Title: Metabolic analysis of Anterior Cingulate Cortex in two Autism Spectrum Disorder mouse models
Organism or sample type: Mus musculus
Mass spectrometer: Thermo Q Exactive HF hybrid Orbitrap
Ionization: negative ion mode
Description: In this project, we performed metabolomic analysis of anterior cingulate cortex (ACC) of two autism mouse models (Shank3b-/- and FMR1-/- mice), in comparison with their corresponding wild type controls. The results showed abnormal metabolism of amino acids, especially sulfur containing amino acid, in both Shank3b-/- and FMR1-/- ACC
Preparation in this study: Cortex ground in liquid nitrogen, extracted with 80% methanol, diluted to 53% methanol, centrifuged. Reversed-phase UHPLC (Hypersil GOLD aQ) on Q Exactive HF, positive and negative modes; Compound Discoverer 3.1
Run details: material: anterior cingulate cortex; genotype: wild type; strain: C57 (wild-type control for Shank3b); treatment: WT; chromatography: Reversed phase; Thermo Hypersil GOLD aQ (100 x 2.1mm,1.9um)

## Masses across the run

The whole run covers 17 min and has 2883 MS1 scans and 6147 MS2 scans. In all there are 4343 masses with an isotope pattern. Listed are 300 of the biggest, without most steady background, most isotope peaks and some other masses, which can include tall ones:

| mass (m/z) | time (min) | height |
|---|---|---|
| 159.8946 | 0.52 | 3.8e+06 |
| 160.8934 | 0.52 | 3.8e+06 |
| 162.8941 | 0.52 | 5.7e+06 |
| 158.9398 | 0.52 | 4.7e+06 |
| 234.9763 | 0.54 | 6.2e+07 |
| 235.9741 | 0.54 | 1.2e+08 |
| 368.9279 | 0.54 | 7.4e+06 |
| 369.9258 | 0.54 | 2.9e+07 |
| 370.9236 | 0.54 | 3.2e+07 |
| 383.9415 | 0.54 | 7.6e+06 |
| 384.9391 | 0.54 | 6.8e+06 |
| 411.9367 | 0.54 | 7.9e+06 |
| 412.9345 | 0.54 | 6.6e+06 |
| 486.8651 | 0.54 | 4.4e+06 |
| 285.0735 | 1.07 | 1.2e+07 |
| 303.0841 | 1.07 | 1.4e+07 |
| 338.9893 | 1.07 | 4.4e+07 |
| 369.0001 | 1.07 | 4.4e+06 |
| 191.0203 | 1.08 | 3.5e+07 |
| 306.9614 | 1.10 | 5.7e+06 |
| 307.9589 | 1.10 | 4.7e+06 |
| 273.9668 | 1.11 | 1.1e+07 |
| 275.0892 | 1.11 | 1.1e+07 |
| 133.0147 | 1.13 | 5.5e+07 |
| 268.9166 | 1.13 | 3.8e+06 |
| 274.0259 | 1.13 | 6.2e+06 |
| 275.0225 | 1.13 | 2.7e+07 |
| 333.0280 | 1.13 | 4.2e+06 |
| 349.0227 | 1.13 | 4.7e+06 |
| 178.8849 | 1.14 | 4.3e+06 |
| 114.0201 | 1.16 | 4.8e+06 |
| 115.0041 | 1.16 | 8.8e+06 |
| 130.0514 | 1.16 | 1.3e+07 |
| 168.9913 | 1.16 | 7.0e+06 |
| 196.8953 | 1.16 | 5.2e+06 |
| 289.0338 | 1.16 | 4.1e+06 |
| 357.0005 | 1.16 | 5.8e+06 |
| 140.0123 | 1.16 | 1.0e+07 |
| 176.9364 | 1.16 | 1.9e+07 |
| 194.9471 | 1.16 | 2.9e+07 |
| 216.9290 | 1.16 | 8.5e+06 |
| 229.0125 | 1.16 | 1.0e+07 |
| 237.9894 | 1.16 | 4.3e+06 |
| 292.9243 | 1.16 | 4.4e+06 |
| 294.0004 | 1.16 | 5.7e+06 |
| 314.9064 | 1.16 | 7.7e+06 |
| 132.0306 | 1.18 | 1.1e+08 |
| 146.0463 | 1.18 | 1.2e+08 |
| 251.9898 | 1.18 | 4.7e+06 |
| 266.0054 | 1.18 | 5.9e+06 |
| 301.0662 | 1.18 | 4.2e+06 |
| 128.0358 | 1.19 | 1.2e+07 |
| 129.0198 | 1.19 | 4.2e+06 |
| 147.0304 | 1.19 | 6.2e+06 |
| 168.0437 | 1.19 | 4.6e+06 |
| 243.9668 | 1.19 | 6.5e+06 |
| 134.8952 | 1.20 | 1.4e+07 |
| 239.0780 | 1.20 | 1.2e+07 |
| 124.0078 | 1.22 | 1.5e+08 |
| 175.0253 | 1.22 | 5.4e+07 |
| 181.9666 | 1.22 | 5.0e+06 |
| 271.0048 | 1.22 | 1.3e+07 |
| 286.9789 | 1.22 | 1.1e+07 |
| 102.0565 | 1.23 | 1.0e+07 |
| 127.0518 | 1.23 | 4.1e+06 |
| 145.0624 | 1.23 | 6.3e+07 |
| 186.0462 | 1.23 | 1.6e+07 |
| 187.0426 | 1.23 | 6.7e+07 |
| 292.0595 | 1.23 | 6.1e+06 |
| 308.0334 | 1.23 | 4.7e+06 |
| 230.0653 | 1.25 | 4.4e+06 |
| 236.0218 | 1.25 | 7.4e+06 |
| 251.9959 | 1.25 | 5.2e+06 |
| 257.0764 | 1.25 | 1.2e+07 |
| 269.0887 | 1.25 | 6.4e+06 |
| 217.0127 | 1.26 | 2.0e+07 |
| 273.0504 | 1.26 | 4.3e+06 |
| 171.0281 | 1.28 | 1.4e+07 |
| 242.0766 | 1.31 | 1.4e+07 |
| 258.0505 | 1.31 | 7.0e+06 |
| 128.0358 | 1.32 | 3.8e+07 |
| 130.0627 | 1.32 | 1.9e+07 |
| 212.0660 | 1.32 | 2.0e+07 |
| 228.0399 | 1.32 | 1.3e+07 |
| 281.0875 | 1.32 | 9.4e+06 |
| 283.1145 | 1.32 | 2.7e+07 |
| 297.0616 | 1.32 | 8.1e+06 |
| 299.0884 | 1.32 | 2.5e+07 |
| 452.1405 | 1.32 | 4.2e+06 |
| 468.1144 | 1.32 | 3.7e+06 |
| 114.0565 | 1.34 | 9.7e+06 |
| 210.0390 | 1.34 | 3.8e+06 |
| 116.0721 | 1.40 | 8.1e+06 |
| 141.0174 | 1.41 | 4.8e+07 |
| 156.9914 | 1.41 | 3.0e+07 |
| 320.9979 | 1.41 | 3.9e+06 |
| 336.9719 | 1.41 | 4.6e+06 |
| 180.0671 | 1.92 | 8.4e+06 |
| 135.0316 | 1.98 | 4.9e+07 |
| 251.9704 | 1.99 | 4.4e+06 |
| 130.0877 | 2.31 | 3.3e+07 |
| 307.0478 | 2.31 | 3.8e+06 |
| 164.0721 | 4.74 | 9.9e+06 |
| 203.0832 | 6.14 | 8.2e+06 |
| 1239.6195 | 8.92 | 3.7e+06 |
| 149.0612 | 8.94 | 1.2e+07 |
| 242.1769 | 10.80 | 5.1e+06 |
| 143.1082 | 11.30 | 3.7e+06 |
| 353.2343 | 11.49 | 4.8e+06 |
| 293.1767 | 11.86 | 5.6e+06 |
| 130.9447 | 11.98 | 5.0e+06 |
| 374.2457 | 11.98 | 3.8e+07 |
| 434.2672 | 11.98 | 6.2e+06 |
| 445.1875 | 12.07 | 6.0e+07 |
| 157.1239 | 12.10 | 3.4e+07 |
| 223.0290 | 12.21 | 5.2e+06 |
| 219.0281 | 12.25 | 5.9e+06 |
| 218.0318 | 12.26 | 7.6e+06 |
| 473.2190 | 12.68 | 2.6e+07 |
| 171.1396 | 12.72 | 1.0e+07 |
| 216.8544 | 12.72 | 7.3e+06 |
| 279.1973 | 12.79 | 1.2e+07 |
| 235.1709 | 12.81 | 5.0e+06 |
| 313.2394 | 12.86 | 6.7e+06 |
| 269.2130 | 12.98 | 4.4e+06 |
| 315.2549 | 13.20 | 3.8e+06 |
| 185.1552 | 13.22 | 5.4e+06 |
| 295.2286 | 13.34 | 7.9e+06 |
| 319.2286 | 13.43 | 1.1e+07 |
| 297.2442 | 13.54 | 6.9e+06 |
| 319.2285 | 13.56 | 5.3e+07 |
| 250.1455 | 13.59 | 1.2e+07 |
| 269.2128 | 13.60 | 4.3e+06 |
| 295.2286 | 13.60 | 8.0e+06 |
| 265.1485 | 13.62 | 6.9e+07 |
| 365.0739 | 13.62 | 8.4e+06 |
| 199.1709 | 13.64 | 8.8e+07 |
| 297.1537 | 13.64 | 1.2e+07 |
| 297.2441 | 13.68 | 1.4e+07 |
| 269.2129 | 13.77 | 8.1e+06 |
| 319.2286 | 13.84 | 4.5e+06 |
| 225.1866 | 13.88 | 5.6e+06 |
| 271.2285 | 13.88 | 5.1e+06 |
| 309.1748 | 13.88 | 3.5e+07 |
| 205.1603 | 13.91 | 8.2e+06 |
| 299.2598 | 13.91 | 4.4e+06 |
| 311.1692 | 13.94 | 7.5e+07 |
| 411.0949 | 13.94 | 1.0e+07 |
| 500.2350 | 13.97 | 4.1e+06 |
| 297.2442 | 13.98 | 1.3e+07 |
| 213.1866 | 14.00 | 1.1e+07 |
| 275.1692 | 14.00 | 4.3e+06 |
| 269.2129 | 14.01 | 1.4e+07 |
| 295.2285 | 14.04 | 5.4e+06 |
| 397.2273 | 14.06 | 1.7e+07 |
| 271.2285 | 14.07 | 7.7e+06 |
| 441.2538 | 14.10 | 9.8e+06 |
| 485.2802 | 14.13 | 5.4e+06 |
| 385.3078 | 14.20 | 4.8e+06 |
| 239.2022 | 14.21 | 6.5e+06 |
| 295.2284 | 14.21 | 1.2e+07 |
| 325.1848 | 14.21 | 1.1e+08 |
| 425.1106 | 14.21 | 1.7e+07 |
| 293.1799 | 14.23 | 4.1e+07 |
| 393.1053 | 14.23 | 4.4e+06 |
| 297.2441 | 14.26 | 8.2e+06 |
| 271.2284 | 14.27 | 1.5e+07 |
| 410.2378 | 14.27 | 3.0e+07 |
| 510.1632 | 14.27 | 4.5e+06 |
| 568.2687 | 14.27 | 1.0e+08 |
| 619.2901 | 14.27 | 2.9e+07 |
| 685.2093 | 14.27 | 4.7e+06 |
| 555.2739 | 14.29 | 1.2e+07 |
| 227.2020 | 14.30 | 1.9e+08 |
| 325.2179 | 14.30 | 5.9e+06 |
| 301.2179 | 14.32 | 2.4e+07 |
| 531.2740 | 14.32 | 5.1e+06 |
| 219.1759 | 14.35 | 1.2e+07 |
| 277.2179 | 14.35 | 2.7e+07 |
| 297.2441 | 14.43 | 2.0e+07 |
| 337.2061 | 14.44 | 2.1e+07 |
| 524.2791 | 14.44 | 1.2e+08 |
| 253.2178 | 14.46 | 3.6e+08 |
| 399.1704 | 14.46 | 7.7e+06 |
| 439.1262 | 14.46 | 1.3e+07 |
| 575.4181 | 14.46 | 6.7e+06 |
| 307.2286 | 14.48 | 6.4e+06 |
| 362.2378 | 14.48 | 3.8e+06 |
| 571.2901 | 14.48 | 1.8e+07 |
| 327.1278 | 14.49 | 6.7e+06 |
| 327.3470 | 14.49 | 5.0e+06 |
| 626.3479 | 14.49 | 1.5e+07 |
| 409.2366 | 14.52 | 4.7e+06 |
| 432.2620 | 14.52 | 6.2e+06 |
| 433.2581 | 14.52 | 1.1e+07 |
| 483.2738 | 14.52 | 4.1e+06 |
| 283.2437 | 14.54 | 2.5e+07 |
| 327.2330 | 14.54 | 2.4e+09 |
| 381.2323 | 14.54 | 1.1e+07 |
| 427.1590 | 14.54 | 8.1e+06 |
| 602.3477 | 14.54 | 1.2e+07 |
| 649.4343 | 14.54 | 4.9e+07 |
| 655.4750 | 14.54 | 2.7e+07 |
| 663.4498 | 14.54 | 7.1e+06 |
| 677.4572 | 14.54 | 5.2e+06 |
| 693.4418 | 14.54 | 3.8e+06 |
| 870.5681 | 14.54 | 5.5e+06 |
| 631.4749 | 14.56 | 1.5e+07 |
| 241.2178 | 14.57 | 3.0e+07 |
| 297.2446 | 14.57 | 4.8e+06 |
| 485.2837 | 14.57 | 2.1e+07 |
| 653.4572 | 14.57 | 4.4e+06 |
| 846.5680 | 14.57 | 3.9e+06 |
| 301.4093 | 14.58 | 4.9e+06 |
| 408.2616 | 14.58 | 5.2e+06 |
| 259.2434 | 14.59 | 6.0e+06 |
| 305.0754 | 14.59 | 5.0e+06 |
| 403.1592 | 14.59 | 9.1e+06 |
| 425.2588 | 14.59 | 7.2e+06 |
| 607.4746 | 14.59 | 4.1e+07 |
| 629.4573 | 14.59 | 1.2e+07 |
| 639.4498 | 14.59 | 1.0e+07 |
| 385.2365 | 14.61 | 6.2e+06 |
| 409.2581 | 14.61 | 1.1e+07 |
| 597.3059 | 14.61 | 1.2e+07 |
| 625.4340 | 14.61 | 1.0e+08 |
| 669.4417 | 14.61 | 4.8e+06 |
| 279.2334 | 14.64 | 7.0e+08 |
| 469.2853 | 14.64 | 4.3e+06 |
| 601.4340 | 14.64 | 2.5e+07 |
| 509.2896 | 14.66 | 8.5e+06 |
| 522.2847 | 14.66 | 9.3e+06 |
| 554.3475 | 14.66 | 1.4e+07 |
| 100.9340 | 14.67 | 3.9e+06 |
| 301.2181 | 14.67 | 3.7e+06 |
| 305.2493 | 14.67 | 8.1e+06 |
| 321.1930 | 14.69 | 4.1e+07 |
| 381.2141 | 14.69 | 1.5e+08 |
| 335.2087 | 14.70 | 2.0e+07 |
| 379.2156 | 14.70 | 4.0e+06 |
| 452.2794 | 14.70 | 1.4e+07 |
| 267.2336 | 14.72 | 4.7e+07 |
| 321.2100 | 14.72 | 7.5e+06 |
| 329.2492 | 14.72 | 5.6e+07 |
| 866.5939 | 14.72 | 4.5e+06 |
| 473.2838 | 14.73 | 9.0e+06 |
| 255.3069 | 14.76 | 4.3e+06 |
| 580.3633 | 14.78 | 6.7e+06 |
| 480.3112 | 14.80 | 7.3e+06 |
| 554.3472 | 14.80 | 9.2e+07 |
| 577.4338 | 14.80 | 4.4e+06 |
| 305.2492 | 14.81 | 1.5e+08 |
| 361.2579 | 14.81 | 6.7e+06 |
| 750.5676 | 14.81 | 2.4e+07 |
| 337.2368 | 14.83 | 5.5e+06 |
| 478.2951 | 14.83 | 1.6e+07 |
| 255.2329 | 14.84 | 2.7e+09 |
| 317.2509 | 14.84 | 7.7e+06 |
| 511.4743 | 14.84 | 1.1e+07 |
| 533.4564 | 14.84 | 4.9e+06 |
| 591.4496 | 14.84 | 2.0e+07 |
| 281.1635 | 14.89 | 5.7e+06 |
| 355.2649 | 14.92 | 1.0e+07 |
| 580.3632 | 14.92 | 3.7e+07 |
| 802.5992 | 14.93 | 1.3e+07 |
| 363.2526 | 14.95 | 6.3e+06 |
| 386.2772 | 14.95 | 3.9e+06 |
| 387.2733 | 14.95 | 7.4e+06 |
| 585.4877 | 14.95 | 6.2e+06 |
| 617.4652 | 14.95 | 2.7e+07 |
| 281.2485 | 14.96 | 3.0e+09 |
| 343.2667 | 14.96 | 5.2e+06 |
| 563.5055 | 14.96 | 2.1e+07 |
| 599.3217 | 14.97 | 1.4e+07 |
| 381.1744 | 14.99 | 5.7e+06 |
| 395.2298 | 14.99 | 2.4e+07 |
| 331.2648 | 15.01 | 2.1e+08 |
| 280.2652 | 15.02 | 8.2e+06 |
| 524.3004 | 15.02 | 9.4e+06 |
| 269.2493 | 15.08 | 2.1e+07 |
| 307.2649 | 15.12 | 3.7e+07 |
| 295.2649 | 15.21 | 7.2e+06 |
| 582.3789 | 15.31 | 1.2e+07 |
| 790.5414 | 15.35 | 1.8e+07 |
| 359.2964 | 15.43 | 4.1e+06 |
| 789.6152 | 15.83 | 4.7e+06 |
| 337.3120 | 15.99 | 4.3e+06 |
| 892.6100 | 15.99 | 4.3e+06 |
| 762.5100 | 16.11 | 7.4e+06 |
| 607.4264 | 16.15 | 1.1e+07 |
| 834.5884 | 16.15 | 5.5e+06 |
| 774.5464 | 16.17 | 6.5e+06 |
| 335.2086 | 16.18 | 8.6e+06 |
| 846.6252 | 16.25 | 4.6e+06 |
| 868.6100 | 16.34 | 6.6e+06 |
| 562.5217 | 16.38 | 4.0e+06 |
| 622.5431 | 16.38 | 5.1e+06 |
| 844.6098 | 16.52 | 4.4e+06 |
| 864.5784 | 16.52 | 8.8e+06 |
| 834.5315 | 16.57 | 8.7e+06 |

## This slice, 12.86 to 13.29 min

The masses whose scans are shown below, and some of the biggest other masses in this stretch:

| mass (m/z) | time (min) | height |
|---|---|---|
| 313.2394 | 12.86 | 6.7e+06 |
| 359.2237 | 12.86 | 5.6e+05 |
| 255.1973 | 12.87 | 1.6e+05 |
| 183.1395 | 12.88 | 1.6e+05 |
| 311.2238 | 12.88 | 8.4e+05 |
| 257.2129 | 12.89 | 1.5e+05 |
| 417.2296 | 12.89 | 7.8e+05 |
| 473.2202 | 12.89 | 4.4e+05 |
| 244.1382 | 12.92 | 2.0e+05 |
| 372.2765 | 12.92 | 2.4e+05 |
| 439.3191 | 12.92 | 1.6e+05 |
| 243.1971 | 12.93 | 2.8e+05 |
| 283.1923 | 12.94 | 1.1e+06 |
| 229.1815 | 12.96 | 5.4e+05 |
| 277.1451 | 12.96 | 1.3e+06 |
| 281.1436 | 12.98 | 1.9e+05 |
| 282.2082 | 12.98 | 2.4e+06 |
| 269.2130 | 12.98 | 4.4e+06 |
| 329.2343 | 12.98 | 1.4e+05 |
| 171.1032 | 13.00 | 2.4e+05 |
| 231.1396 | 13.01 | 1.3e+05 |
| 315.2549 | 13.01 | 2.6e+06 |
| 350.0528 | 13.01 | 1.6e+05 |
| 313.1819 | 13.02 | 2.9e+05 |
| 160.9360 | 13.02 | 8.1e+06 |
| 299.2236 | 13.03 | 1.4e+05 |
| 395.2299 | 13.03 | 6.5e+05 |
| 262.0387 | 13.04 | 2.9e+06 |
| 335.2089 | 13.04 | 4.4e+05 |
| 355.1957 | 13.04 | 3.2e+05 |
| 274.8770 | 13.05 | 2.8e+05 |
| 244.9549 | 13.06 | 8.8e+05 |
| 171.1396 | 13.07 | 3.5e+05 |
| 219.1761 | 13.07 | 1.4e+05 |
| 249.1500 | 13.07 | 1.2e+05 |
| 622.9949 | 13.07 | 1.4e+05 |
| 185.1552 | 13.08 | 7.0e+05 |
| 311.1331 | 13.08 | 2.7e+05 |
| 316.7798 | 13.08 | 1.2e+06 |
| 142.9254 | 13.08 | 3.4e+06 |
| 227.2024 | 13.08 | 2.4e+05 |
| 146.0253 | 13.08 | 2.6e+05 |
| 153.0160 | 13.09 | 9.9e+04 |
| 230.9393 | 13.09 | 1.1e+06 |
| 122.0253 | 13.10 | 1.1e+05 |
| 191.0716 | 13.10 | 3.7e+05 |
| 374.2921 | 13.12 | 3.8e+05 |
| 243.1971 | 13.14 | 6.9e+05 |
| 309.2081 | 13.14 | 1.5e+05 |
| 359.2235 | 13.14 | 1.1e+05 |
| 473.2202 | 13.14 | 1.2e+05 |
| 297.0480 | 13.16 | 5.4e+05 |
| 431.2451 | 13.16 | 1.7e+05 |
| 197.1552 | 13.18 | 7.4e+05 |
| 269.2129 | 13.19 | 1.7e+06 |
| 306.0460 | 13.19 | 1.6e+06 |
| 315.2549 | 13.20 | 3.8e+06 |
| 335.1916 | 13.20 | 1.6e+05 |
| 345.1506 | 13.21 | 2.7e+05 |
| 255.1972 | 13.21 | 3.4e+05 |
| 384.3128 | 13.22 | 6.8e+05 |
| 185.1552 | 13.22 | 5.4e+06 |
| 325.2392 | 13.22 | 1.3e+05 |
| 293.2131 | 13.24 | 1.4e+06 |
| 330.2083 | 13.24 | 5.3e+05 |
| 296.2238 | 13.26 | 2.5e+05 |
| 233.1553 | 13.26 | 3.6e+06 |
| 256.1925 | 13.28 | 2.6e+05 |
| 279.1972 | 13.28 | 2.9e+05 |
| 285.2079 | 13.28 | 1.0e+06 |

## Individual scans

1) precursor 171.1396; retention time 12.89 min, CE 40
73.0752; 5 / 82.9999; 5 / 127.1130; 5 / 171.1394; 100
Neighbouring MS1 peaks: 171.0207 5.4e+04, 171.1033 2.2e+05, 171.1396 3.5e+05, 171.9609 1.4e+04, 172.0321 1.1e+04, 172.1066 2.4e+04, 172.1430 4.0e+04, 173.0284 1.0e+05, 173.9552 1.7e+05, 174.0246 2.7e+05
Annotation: Likely formula C10H20O2 ([M-H]-, ion C10H19O2-).

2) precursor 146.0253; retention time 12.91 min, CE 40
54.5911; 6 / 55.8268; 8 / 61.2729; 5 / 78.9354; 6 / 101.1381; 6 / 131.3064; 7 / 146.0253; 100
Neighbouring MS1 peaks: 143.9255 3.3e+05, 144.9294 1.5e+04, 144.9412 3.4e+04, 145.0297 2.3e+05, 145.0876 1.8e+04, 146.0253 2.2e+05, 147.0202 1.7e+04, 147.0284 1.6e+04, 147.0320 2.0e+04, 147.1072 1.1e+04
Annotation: Best ion formula, uncertain: C8H4NO2-. A better scan would help confirm this.

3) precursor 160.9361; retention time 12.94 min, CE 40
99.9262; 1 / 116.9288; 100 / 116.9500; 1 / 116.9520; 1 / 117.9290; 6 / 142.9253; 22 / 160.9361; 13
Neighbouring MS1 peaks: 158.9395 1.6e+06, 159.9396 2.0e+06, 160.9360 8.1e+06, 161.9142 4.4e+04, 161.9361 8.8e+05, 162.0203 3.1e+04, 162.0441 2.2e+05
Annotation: Likely inorganic or metal-containing ion. Confidence 0.80.

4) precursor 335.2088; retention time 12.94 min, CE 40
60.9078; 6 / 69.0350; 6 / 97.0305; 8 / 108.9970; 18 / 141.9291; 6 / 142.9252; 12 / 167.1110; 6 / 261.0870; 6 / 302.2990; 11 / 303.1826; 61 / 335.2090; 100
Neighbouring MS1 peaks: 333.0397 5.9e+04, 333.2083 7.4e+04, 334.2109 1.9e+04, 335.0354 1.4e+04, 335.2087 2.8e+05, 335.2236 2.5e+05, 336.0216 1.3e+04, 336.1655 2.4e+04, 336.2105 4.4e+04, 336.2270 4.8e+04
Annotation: Mass differences fit CH4O to 303.1826. Candidate ion formulas, none certain: C16H31O7-, score 0.43. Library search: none.

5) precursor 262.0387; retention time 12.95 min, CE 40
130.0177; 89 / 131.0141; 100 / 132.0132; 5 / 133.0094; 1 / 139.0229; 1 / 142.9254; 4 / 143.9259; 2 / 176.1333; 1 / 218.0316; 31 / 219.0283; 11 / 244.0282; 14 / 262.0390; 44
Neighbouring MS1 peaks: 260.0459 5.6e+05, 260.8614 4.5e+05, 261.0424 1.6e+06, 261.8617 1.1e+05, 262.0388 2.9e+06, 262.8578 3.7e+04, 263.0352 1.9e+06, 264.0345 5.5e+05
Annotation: Likely metal adduct ion. Confidence 0.60.

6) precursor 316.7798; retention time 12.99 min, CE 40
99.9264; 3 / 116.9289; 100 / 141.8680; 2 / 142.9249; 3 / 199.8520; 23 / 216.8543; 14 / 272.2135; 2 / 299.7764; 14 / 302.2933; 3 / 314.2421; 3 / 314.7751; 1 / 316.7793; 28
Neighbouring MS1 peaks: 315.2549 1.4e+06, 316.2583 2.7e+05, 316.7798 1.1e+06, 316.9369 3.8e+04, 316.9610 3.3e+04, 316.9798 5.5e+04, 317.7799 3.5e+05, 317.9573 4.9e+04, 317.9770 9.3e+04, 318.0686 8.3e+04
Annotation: Likely inorganic or metal-containing ion. Confidence 0.80.

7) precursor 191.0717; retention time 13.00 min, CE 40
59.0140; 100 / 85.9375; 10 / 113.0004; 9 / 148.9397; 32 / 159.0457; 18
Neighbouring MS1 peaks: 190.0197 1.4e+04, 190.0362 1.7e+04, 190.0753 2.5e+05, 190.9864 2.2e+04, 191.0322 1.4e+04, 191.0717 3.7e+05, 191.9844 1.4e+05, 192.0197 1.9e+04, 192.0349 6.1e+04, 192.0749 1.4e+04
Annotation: Mass differences fit CH4O to 159.0457. No formula scored well. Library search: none.

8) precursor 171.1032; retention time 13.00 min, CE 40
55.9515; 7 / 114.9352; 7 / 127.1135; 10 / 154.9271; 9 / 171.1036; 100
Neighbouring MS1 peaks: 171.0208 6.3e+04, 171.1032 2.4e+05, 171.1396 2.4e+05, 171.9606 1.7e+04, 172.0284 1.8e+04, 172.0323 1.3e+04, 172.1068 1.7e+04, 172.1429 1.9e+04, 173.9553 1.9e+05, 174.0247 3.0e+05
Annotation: The ion is C9H15O3-. The spectrum may be mixed.

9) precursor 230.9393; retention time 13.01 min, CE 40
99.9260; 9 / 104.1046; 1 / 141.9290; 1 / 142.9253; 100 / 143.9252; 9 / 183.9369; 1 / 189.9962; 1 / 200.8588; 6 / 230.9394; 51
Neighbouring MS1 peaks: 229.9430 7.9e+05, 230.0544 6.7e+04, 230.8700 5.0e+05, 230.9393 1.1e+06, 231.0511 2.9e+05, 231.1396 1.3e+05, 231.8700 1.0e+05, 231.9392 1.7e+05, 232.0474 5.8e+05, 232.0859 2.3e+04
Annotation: Likely inorganic or metal-containing ion. Confidence 0.80.

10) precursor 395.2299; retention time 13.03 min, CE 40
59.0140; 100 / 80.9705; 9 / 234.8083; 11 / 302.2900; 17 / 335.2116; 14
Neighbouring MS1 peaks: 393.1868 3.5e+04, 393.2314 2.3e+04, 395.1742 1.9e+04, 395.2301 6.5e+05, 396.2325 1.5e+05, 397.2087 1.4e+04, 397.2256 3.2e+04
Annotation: Best ion formula, uncertain: C18H35O9-. A better scan would help confirm this. Confidence 0.72.
Peaks:
m/z 59.0140 C2H3O2-

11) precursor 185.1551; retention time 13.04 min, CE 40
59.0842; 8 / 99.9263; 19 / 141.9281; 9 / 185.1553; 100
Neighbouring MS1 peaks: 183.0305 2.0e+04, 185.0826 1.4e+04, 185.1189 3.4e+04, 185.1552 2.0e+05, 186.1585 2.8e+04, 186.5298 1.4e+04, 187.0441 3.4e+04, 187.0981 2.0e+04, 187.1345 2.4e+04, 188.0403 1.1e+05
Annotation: Likely formula C11H22O2 ([M-H]-, ion C11H21O2-).

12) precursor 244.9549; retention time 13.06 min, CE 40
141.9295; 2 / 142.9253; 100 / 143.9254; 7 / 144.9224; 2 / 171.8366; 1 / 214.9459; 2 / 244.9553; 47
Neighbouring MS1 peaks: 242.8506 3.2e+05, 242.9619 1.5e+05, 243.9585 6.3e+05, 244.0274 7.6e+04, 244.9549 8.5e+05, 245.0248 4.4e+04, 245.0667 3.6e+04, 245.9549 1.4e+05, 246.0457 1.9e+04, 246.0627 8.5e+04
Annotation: C5H5BrF3N2O- fits the precursor's mass; [M-H]- of C5H6BrF3N2O. Structure not assigned.
Peaks:
m/z 142.9253 C3BrN2-
m/z 244.9553 C5H5BrF3N2O- precursor

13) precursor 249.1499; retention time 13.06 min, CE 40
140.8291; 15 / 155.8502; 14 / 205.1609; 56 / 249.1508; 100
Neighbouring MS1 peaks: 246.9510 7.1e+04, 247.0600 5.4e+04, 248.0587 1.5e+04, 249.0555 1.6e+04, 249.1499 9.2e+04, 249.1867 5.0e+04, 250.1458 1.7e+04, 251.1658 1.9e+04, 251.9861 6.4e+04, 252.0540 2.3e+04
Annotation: Best ion formula, uncertain: C15H21O3-. Confidence 0.88.
Chance of each structure for C15H22O3 [M-H]-:
3,5-Di-Tert-Butyl-4-Hydroxybenzoic Acid, CC(C)(C)c1cc(C(=O)O)cc(C(C)(C)C)c1O 0.17
other 0.83
Peaks:
m/z 205.1609 C14H21O- (CO2 lost)
m/z 249.1508 C15H21O3- precursor

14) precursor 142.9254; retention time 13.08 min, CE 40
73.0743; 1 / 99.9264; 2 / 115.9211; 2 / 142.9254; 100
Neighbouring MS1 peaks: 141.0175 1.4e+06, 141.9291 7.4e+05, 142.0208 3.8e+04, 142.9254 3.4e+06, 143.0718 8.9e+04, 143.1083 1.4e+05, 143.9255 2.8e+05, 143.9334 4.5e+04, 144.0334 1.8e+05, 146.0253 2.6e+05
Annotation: Likely formula C3HBrN2 ([M-H]-, ion C3BrN2-).

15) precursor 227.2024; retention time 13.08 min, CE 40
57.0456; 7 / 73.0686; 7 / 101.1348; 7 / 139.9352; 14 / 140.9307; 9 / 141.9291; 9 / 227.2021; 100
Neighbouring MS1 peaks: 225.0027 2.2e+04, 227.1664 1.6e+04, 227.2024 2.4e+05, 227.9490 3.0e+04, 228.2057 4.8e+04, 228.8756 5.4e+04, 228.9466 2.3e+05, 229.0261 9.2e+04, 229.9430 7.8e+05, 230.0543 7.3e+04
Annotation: Best ion formula, uncertain: C14H27O2-.

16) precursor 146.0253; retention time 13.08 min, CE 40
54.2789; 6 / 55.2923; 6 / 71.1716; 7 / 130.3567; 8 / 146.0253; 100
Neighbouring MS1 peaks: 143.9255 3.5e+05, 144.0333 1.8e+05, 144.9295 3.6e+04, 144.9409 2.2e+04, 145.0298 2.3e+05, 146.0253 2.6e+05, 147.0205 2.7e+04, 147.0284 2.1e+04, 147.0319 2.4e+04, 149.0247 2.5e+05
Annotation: Best ion formula, uncertain: C8H4NO2-. A better scan would help confirm this.

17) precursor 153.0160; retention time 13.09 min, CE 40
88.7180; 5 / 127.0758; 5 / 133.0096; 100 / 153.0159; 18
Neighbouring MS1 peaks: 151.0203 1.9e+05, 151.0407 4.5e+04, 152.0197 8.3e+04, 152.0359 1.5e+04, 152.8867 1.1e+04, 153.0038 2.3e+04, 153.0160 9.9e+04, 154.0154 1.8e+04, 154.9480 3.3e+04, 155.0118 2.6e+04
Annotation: Likely formula C8H4F2O ([M-H]-, ion C8H3F2O-). A better scan would help confirm this. Confidence 0.70.

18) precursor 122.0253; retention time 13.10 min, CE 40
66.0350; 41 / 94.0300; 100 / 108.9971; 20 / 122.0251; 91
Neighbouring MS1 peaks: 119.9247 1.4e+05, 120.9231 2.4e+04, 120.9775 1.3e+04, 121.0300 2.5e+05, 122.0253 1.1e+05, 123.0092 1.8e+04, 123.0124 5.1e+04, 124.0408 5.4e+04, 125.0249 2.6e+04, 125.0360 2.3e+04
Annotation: Likely formula C6H5NO2 ([M-H]-, ion C6H4NO2-). Confidence 0.90.
Peaks:
m/z 66.0350 C4H4N- (C2O2 lost)
m/z 94.0300 C5H4NO- (CO lost)
m/z 122.0251 C6H4NO2- precursor

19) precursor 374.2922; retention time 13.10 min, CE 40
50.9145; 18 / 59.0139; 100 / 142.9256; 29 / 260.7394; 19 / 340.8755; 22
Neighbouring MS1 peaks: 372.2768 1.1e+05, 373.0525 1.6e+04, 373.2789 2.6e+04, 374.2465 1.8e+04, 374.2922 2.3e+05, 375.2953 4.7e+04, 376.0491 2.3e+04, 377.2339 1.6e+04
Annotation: The ion is C20H40NO5-. Confidence 0.95.
Peaks:
m/z 59.0139 C2H3O2-

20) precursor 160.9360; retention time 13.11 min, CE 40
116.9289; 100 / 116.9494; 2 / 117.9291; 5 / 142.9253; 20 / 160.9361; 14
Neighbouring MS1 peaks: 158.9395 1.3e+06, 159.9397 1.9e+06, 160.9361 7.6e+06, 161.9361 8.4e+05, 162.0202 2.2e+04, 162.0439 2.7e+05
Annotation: Likely inorganic or metal-containing ion. Confidence 0.80.

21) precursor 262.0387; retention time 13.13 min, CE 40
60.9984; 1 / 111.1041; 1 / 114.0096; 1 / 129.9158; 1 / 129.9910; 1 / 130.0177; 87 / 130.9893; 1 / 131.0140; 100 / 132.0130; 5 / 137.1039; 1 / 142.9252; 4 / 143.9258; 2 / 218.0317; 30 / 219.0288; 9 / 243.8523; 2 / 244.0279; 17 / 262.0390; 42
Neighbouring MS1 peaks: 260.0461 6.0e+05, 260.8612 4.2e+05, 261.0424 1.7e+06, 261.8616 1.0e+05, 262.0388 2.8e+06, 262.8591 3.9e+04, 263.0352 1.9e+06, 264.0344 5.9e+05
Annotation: Likely metal adduct ion. Confidence 0.60.

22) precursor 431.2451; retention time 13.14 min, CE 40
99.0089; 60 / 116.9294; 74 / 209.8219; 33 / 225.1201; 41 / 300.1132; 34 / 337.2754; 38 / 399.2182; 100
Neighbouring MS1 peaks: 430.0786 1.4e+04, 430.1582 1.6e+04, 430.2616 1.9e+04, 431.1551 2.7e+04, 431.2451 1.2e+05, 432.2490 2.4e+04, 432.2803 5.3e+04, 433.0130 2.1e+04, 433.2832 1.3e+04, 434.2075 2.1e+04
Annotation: Best ion formula, uncertain: C25H35O6-. Some main peaks are unassigned, so the spectrum may be mixed.

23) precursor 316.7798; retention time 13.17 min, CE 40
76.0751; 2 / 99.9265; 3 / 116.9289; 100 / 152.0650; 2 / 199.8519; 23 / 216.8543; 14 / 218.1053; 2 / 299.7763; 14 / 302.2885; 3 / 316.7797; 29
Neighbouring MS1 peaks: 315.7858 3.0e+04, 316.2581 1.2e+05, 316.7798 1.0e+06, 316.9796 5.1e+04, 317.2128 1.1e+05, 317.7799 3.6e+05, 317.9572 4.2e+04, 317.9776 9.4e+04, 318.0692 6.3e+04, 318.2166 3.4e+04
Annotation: Likely inorganic or metal-containing ion. Confidence 0.80.

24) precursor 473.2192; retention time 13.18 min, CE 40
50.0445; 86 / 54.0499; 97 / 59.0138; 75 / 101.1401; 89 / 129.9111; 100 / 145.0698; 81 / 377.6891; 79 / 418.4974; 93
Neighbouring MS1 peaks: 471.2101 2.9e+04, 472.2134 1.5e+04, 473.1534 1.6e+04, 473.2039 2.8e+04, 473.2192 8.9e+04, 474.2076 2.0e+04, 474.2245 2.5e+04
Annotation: Best ion formula, uncertain: C26H33O8-. Some main peaks are unassigned, so the spectrum may be mixed.

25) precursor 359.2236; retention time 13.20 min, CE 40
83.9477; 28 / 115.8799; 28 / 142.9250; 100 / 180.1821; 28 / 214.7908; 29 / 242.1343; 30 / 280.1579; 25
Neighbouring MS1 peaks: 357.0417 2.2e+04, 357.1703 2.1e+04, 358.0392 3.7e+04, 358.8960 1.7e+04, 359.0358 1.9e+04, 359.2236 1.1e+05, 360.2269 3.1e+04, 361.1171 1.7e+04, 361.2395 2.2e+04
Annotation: Best ion formula, uncertain: C22H31O4-. Some main peaks are unassigned, so the spectrum may be mixed.

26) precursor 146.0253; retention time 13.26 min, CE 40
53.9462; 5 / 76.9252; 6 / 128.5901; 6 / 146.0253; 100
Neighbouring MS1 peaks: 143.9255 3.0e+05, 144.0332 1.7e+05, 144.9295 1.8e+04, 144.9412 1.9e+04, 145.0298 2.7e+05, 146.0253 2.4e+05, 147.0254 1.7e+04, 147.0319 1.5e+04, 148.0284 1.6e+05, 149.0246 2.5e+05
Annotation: Best ion formula, uncertain: C8H4NO2-. A better scan would help confirm this.

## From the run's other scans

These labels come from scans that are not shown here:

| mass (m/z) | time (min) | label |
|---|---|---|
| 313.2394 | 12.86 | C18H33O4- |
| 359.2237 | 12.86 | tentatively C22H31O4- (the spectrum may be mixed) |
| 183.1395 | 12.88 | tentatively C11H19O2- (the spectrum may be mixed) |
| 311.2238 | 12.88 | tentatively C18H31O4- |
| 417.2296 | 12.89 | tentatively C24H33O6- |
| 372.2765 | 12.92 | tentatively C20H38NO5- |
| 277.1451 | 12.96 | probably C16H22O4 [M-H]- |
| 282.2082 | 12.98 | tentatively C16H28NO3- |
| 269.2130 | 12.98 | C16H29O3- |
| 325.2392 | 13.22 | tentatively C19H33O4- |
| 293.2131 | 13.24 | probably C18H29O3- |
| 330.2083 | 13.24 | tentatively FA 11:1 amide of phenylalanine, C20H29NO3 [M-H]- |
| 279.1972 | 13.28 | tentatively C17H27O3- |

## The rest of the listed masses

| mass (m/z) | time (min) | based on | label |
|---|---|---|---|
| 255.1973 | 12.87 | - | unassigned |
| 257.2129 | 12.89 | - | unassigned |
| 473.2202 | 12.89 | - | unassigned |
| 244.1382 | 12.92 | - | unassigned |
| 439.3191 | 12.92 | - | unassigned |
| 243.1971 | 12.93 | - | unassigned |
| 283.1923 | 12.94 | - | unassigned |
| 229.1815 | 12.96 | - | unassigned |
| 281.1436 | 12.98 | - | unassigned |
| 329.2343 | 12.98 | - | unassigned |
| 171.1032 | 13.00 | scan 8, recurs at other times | probably C9H15O3- (the spectrum may be mixed) (perhaps background, or a peak's tail) |
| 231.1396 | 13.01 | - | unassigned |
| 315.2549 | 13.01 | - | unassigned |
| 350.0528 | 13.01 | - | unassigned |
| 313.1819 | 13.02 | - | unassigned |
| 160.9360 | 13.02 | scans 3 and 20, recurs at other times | probably an inorganic or metal-containing ion (perhaps background, or a peak's tail) |
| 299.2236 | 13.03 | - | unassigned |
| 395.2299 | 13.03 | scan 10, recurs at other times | tentatively C18H35O9- (perhaps background, or a peak's tail) |
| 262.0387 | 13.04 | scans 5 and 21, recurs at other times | probably a metal adduct ion (perhaps background, or a peak's tail) |
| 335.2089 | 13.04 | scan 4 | unassigned |
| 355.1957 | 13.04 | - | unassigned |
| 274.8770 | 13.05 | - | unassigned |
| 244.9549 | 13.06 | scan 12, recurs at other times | probably C5H6BrF3N2O [M-H]- (perhaps background, or a peak's tail) |
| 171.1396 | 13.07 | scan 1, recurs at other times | probably C10H20O2 [M-H]- (perhaps background, or a peak's tail) |
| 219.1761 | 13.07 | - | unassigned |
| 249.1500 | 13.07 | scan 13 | tentatively C15H21O3- |
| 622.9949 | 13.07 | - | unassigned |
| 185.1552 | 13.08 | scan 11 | probably C11H22O2 [M-H]- |
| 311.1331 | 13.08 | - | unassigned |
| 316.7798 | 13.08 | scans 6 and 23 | probably an inorganic or metal-containing ion |
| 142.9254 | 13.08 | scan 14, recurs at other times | probably C3HBrN2 [M-H]- (perhaps background, or a peak's tail) |
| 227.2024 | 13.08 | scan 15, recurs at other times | tentatively C14H27O2- (perhaps background, or a peak's tail) |
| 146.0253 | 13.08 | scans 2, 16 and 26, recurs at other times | tentatively C8H4NO2- (perhaps background, or a peak's tail) |
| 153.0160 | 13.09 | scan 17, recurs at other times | probably C8H4F2O [M-H]- (perhaps background, or a peak's tail) |
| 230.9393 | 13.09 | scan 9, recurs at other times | probably an inorganic or metal-containing ion (perhaps background, or a peak's tail) |
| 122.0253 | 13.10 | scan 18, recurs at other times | probably C6H5NO2 [M-H]- (perhaps background, or a peak's tail) |
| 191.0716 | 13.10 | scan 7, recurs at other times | unassigned (perhaps background, or a peak's tail) |
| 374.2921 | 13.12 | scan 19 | C20H40NO5- |
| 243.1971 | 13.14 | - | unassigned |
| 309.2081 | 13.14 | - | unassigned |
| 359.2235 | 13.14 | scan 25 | tentatively C22H31O4- (the spectrum may be mixed) |
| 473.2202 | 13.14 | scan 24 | tentatively C26H33O8- (the spectrum may be mixed) |
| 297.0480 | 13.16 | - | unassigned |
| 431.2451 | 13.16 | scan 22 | tentatively C25H35O6- (the spectrum may be mixed) |
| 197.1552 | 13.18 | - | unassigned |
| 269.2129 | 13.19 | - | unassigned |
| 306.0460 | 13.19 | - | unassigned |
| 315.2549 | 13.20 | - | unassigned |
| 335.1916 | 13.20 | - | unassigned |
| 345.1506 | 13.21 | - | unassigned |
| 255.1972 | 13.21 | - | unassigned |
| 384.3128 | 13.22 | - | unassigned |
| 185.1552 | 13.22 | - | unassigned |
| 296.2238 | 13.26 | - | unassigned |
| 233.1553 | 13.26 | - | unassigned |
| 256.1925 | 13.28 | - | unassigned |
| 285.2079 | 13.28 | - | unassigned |